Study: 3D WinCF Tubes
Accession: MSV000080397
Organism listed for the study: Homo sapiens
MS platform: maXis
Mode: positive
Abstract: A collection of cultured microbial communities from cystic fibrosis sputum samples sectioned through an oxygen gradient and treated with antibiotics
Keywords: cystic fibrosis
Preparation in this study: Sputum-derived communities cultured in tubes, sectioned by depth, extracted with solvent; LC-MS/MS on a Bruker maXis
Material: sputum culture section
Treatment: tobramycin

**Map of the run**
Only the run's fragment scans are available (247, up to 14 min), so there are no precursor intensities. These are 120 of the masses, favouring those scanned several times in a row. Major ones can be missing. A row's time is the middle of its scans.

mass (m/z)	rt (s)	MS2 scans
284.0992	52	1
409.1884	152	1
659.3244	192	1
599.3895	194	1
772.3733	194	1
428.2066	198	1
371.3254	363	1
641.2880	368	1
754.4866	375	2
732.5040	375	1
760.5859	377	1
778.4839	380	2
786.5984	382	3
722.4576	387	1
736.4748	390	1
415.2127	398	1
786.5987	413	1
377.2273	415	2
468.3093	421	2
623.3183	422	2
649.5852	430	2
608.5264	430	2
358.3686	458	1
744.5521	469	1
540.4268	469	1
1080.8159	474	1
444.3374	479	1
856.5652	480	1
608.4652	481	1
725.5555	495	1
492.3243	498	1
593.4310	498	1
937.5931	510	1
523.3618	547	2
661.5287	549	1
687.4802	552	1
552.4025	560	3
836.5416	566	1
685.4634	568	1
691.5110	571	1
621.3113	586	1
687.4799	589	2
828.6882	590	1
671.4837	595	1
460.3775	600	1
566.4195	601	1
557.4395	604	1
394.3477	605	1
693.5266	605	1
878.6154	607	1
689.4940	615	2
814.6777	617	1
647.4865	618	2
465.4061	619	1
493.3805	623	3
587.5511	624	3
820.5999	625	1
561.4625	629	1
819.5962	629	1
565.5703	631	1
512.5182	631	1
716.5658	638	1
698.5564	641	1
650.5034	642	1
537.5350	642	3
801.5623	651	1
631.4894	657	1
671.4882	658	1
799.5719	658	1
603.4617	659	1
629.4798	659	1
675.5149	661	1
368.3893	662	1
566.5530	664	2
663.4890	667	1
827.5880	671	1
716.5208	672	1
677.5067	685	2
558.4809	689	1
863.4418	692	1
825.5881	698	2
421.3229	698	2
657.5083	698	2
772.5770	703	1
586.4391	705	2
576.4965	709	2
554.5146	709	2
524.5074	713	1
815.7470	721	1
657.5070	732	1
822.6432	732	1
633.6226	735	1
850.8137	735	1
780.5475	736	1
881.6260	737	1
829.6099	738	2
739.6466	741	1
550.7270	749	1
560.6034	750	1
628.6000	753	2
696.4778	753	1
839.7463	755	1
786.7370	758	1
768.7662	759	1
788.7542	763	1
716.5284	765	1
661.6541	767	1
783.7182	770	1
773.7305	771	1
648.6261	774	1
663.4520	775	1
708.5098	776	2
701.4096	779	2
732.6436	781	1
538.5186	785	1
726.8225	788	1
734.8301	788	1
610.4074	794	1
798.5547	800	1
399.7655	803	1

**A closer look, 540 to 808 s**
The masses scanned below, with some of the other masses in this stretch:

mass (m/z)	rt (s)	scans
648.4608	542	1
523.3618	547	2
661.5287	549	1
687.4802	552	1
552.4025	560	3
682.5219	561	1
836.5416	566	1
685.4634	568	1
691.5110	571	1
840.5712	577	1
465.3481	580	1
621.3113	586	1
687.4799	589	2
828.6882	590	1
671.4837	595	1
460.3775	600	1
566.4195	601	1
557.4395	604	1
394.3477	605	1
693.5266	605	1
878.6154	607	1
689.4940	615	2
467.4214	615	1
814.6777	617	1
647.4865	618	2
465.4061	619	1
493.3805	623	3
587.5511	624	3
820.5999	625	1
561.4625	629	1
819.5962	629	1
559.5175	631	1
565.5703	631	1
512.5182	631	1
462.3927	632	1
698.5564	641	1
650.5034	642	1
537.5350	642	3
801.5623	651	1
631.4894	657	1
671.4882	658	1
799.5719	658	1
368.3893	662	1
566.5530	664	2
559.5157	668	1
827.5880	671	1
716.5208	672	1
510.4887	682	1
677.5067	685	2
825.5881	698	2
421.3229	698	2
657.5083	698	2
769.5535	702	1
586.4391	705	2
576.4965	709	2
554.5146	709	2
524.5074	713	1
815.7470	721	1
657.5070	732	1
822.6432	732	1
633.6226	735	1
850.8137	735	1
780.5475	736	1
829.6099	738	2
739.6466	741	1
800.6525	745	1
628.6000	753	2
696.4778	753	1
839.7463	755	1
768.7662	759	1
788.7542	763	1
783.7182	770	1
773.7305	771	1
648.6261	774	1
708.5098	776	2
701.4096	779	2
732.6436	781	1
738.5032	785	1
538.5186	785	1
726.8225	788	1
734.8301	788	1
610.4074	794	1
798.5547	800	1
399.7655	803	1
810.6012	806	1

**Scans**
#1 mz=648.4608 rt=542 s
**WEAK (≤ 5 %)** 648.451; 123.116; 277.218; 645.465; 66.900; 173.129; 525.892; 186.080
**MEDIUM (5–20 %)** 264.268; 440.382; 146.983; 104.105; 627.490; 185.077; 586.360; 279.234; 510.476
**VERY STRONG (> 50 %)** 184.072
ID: Probably PC 26:1, C34H66NO8P, as [M+H]+. Estimated probability 0.75.
Peaks: 123.116 C9H15+ | 146.983 C4H4O4P+ | 264.268 C18H34N+ | 648.451 precursor

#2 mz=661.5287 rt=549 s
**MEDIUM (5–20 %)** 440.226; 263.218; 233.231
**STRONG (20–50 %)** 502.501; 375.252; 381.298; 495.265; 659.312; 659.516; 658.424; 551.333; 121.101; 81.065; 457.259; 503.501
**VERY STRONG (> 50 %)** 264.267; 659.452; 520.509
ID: Ion C36H74N2O6P+, likely [M+H]+ of C36H73N2O6P; structure open.

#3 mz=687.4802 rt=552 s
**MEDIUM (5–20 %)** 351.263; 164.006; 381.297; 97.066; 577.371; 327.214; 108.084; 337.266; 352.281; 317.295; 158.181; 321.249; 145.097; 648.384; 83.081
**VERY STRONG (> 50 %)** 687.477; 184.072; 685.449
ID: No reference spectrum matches. No confident formula.

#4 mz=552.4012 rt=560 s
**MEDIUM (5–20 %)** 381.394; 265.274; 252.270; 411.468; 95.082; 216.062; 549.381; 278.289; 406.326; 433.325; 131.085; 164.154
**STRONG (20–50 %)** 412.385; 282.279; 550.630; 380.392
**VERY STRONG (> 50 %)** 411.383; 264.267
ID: Tentative composition C28H59NO7P+. Estimated probability 0.82.
Peaks: 131.085 C10H11+ | 216.062 C5H15NO6P+ | 264.267 C18H34N+ | 282.279 C18H36NO+ | 411.383 C26H51O3+ (C2H8NO4P lost)

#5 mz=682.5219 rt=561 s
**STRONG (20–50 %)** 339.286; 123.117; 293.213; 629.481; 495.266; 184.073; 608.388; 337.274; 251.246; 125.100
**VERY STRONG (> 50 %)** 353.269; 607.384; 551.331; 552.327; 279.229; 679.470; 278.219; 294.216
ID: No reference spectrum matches. No confident formula. Low-mass fragments fit 123.117 C9H15+.

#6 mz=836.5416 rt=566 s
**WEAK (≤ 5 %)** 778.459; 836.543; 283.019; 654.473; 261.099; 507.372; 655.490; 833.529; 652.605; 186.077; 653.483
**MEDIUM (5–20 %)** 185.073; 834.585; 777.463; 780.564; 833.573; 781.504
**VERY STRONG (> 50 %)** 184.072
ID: Ion C46H79NO10P+, likely [M+H]+ of C46H78NO10P; structure open. Estimated probability 0.82.
Peaks: 283.019 C8H12O9P+ | 777.463 C43H70O10P+ (C3H9N lost) | 778.459 C42H69NO10P+ (C4H10 lost) | 781.504 C43H74O10P+ (C3H5N lost) | 836.543 precursor
Structure candidates for C46H78NO10P [M+H]+, most likely first: 0.14 CCCc1oc(CCCCCCCCC(=O)OC(COC(=O)CCCC=CCC=CCC=CCC=CCCCCCO)COP(=O)([O-])OCC[N+](C)(C)C)c(C)c1C | 0.13 CCCc1oc(CCCCCCCCC(=O)OCC(COP(=O)([O-])OCC[N+](C)(C)C)OC(=O)CCCC=CCC=CCC=CCC=CCCCCCO)c(C)c1C | 0.73 other

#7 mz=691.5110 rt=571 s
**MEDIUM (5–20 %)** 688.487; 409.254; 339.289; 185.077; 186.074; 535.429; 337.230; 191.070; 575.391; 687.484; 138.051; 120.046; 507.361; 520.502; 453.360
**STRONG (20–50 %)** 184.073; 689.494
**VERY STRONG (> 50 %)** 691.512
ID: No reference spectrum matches. No confident formula.

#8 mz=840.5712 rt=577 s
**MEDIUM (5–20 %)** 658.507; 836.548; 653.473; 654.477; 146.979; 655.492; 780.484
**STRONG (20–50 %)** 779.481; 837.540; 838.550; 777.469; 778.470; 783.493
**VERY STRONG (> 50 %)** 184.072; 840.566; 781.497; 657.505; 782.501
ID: Tentative composition C44H84NNaO10P+. Estimated probability 0.81.
Peaks: 654.477 C35H70NNaO6P+ (C9H14O4 lost) | 781.497 C41H75NaO10P+ (C3H9N lost) | 840.566 precursor

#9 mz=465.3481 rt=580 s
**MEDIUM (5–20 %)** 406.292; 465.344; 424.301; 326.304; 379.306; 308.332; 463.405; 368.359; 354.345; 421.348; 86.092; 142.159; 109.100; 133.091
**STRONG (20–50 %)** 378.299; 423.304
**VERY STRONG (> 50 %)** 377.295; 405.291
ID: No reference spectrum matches. No confident formula. Low-mass fragments fit 142.159 C9H20N+.

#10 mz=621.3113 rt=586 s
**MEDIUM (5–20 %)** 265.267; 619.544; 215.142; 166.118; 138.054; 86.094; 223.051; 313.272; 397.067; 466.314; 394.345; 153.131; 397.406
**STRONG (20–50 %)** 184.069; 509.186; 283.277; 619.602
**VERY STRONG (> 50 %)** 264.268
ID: Ion formula C33H51O7P2+; adduct and structure open. A better scan would help confirm this. Much of the strong signal is not assigned to this ion.

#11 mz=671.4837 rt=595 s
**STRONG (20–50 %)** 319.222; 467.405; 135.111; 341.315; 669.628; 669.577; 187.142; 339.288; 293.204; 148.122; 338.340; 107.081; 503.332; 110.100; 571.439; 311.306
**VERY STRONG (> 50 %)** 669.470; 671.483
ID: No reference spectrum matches. No confident formula. Low-mass fragments fit 135.111 C5H15N2O2+.

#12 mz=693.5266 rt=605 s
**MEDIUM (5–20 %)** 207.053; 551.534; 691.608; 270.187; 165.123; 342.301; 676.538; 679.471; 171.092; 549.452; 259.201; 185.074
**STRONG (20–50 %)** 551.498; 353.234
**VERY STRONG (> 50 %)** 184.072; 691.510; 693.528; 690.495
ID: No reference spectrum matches. No confident formula.

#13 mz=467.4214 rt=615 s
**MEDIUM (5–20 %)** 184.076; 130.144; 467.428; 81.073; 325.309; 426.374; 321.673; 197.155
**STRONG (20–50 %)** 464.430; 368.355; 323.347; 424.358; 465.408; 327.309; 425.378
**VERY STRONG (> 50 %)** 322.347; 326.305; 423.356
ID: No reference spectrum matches. Tentative formulas, best first: C28H55N2O3+, score 0.24.

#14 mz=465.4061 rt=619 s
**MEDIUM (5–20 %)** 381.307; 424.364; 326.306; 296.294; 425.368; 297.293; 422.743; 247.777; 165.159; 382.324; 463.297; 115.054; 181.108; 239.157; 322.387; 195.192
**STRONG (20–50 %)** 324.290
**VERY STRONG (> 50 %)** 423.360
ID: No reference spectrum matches. Tentative formulas, best first: C28H53N2O3+, score 0.39. Losses from the precursor: C3H6 to 423.360. Low-mass fragments fit 115.054 C9H7+.

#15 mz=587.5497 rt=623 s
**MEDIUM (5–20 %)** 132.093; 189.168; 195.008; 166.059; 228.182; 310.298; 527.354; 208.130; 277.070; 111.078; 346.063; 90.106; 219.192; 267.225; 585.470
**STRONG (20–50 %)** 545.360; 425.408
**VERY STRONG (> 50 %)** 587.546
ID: Tentative composition C36H72N2NaO2+. Another ion of the same compound would help confirm this.

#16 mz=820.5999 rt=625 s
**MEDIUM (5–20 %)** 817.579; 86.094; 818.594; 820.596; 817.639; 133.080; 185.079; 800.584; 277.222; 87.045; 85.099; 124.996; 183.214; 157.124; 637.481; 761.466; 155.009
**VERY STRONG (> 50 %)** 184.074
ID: Tentatively the lipid PC 36:1;O2 (C44H86NO10P, [M+H]+). Estimated probability 0.58.
Peaks: 87.045 C4H7O2+ | 155.009 C3H8O5P+ | 820.596 precursor

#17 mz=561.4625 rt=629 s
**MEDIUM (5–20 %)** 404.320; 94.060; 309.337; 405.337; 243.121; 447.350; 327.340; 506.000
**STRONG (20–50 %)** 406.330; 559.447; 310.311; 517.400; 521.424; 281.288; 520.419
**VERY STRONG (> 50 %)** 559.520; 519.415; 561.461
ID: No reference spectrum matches. No confident formula. Losses from the precursor: C3H6 to 519.415.

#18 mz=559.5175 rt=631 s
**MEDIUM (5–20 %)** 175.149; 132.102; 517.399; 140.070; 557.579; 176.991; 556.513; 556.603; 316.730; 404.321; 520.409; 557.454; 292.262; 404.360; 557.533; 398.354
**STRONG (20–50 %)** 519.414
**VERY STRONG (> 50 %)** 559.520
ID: Tentative composition C34H68N2NaO2+. Another ion of the same compound would help confirm this.

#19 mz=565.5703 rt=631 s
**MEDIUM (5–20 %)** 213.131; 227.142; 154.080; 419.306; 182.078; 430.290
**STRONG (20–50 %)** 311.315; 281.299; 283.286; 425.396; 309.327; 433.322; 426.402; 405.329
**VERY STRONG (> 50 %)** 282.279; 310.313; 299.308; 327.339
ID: Ion formula C36H73N2O2+; adduct and structure open. A better scan would help confirm this. Much of the strong signal is not assigned to this ion.

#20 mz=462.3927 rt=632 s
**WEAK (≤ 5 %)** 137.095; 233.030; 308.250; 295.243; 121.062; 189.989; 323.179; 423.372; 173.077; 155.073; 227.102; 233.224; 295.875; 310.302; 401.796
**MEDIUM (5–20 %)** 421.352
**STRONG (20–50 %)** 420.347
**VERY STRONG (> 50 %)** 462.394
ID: Tentative composition C27H53NNaO3+. Another ion of the same compound would help confirm this. Estimated probability 0.88.
Peaks: 121.062 C6H10NaO+ | 137.095 C9H13O+ | 420.347 C24H47NNaO3+ (C3H6 lost) | 462.394 precursor

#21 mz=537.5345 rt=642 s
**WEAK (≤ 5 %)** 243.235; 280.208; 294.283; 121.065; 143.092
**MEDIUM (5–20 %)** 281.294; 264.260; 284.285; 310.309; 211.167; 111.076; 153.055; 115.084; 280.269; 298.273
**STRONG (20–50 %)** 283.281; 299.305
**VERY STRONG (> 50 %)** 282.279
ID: Tentative composition C34H69N2O2+. Estimated probability 0.58.
Peaks: 121.065 C8H9O+ | 211.167 C13H23O2+ | 281.294 C18H37N2+ | 282.279 C18H36NO+ | 298.273 C18H36NO2+ | 299.305 C18H39N2O+ | 310.309 C20H40NO+
Structure candidates for C34H68N2O2 [M+H]+, most likely first: 0.29 N-[2-(hexadecanoylamino)ethyl]hexadecanamide, CCCCCCCCCCCCCCCC(=O)NCCNC(=O)CCCCCCCCCCCCCCC | 0.71 other

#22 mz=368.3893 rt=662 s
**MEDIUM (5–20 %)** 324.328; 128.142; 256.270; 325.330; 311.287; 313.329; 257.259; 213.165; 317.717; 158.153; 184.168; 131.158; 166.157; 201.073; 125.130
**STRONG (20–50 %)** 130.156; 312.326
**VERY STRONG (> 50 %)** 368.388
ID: Tentative composition C24H50NO+. A better scan would help confirm this.

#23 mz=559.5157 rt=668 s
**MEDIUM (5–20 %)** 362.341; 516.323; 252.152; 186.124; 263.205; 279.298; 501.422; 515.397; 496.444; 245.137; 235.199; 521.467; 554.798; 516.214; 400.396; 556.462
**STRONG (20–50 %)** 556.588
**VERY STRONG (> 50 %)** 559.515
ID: Tentative composition C34H68N2NaO2+. Another ion of the same compound would help confirm this.

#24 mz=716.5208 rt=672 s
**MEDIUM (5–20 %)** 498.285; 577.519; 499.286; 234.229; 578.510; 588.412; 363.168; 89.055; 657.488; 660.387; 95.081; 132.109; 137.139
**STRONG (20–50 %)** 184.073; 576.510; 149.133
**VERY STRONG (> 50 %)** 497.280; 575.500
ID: Tentative composition C39H75NO8P+.

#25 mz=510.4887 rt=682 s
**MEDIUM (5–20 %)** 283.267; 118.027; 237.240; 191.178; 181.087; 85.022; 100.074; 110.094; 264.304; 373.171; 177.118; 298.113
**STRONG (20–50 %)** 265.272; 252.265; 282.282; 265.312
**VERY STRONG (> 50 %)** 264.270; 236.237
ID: Probably Cer 32:1;O2, C32H63NO3, as [M+H]+. Much of the strong signal is not assigned to this ion.

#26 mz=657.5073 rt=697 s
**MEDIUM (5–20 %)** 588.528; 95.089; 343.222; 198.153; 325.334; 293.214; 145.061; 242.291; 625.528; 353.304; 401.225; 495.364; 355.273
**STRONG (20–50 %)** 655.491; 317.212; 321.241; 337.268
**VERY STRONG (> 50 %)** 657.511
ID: Tentative composition C39H70NaO6+.

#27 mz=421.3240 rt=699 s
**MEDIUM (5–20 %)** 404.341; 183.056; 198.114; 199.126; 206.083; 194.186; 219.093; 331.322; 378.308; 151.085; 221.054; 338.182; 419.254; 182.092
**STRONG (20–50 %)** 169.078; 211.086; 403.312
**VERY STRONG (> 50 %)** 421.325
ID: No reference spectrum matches. Tentative formulas, best first: C25H45N2OS+, score 0.13. Losses from the precursor: H2O to 403.312.

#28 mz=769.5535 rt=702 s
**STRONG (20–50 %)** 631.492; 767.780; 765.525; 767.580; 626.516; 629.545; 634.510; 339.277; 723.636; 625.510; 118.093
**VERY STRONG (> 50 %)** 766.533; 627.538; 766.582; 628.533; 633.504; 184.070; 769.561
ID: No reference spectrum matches. No confident formula. Losses from the precursor: C2H8NO4P to 628.533.

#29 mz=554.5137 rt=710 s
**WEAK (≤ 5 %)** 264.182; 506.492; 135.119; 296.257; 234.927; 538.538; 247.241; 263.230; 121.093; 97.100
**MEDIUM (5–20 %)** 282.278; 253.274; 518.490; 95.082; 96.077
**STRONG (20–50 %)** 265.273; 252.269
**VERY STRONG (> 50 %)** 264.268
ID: Ion C34H68NO4+, likely [M+H]+ of C34H67NO4; structure open. Estimated probability 0.96.
Peaks: 252.269 C17H34N+ | 264.268 C18H34N+ | 282.278 C18H36NO+ | 506.492 C33H64NO2+ (CH4O2 lost) | 518.490 C34H64NO2+ (2 H2O lost)

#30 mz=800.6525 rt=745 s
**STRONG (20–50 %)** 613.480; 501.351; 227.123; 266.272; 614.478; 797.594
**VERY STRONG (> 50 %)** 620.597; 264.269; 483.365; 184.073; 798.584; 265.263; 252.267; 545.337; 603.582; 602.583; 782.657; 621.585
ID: Lipid: PC O-38:2 (C46H90NO7P, [M+H]+).
Peaks: 252.267 C17H34N+ | 264.269 C18H34N+ | 602.583 C40H76NO2+ (C6H15O5P lost) | 620.597 C40H78NO3+ (C6H13O4P lost)

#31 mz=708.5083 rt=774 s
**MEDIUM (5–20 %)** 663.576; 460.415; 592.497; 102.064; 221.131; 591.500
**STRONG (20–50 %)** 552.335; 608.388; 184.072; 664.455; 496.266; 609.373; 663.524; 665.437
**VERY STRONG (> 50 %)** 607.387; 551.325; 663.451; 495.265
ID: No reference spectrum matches. No confident formula. Losses from the precursor: C2H7N to 663.451.

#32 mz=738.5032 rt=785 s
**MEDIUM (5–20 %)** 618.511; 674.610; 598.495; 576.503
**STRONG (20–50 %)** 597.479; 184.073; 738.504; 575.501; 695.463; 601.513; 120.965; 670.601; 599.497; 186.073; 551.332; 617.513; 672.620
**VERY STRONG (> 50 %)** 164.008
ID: Tentative composition C39H74NNaO8P+. Estimated probability 0.58.
Peaks: 164.008 C2H8NNaO4P+ | 186.073 C6H13NNaO4+ | 599.497 C37H68NaO4+ (C2H6NO4P lost) | 601.513 C37H70NaO4+ (C2H4NO4P lost) | 617.513 C37H70NaO5+ (C2H4NO3P lost) | 618.511 C38H68NO5+ | 695.463 C37H69NaO8P+ (C2H5N lost) | 738.504 precursor

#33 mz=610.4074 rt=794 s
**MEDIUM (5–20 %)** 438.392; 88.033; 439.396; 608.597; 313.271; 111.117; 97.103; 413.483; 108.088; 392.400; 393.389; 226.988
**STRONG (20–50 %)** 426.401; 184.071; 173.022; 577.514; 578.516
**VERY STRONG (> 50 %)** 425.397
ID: Tentatively the lipid PS O-24:0 (C30H60NO9P, [M+H]+). Estimated probability 0.58.
Peaks: 111.117 C8H15+ | 313.271 C19H37O3+ | 425.397 C27H53O3+ (C3H8NO6P lost) | 438.392 C27H52NO3+ (C3H9O6P lost)

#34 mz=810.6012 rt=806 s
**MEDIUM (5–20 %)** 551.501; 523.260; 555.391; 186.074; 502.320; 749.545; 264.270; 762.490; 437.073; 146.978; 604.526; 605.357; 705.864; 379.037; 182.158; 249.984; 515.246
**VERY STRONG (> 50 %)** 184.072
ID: Probably PC 38:4, C46H84NO8P, as [M+H]+.

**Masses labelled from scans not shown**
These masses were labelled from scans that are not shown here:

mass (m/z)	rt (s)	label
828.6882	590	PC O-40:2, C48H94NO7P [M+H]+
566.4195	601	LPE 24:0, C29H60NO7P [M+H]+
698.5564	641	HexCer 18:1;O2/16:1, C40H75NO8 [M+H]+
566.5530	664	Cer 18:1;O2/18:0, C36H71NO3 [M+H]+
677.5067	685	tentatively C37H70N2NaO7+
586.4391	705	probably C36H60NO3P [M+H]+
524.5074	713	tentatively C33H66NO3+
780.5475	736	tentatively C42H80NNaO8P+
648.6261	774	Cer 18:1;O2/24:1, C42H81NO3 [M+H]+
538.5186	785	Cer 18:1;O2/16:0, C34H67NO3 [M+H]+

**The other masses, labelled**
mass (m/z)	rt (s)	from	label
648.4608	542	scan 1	likely PC 26:1, C34H66NO8P [M+H]+
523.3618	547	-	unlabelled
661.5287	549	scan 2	probably C36H73N2O6P [M+H]+
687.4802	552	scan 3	unlabelled
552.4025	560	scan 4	tentatively C28H59NO7P+
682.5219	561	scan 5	unlabelled
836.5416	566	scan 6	probably C46H78NO10P [M+H]+
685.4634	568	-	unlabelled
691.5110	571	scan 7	unlabelled
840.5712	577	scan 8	tentatively C44H84NNaO10P+
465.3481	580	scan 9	unlabelled
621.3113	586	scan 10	probably C33H51O7P2+ (the spectrum may be mixed)
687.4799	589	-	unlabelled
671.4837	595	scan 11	unlabelled
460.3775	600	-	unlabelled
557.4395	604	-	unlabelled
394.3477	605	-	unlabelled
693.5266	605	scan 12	unlabelled
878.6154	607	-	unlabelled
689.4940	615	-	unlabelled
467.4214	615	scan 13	unlabelled
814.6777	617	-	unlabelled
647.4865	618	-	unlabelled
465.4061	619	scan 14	unlabelled
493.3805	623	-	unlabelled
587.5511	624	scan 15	tentatively C36H72N2NaO2+
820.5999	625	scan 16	tentatively PC 36:1;O2, C44H86NO10P [M+H]+
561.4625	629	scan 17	unlabelled
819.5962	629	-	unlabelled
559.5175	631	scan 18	tentatively C34H68N2NaO2+
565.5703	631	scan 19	probably C36H73N2O2+ (the spectrum may be mixed)
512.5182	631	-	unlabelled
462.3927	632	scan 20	tentatively C27H53NNaO3+
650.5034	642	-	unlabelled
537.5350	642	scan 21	tentatively C34H69N2O2+
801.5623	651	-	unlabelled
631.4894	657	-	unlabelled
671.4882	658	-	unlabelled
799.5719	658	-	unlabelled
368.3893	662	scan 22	tentatively C24H50NO+
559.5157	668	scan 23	tentatively C34H68N2NaO2+
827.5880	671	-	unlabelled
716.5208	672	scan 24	tentatively C39H75NO8P+
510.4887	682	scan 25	likely Cer 32:1;O2, C32H63NO3 [M+H]+ (the spectrum may be mixed)
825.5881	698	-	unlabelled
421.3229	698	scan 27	unlabelled
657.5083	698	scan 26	tentatively C39H70NaO6+
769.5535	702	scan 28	unlabelled
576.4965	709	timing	probably [M+Na]+ of the molecule that gives 554.5146 (C34H67NO4)
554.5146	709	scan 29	probably C34H67NO4 [M+H]+
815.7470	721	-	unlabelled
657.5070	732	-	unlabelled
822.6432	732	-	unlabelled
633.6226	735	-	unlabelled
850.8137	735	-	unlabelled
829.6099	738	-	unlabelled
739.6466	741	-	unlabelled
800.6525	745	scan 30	PC O-38:2, C46H90NO7P [M+H]+
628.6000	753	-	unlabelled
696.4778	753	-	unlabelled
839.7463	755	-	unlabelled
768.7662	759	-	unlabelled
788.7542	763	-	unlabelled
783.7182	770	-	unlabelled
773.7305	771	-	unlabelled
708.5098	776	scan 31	unlabelled
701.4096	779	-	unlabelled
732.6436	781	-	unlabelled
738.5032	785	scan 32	tentatively C39H74NNaO8P+
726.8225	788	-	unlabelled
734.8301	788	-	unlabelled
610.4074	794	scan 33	tentatively PS O-24:0, C30H60NO9P [M+H]+
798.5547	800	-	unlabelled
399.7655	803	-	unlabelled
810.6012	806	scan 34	likely PC 38:4, C46H84NO8P [M+H]+

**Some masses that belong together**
- At 709 s, 2 masses probably come from one molecule, C34H67NO4: 554.5146 [M+H]+ and 576.4965 [M+Na]+.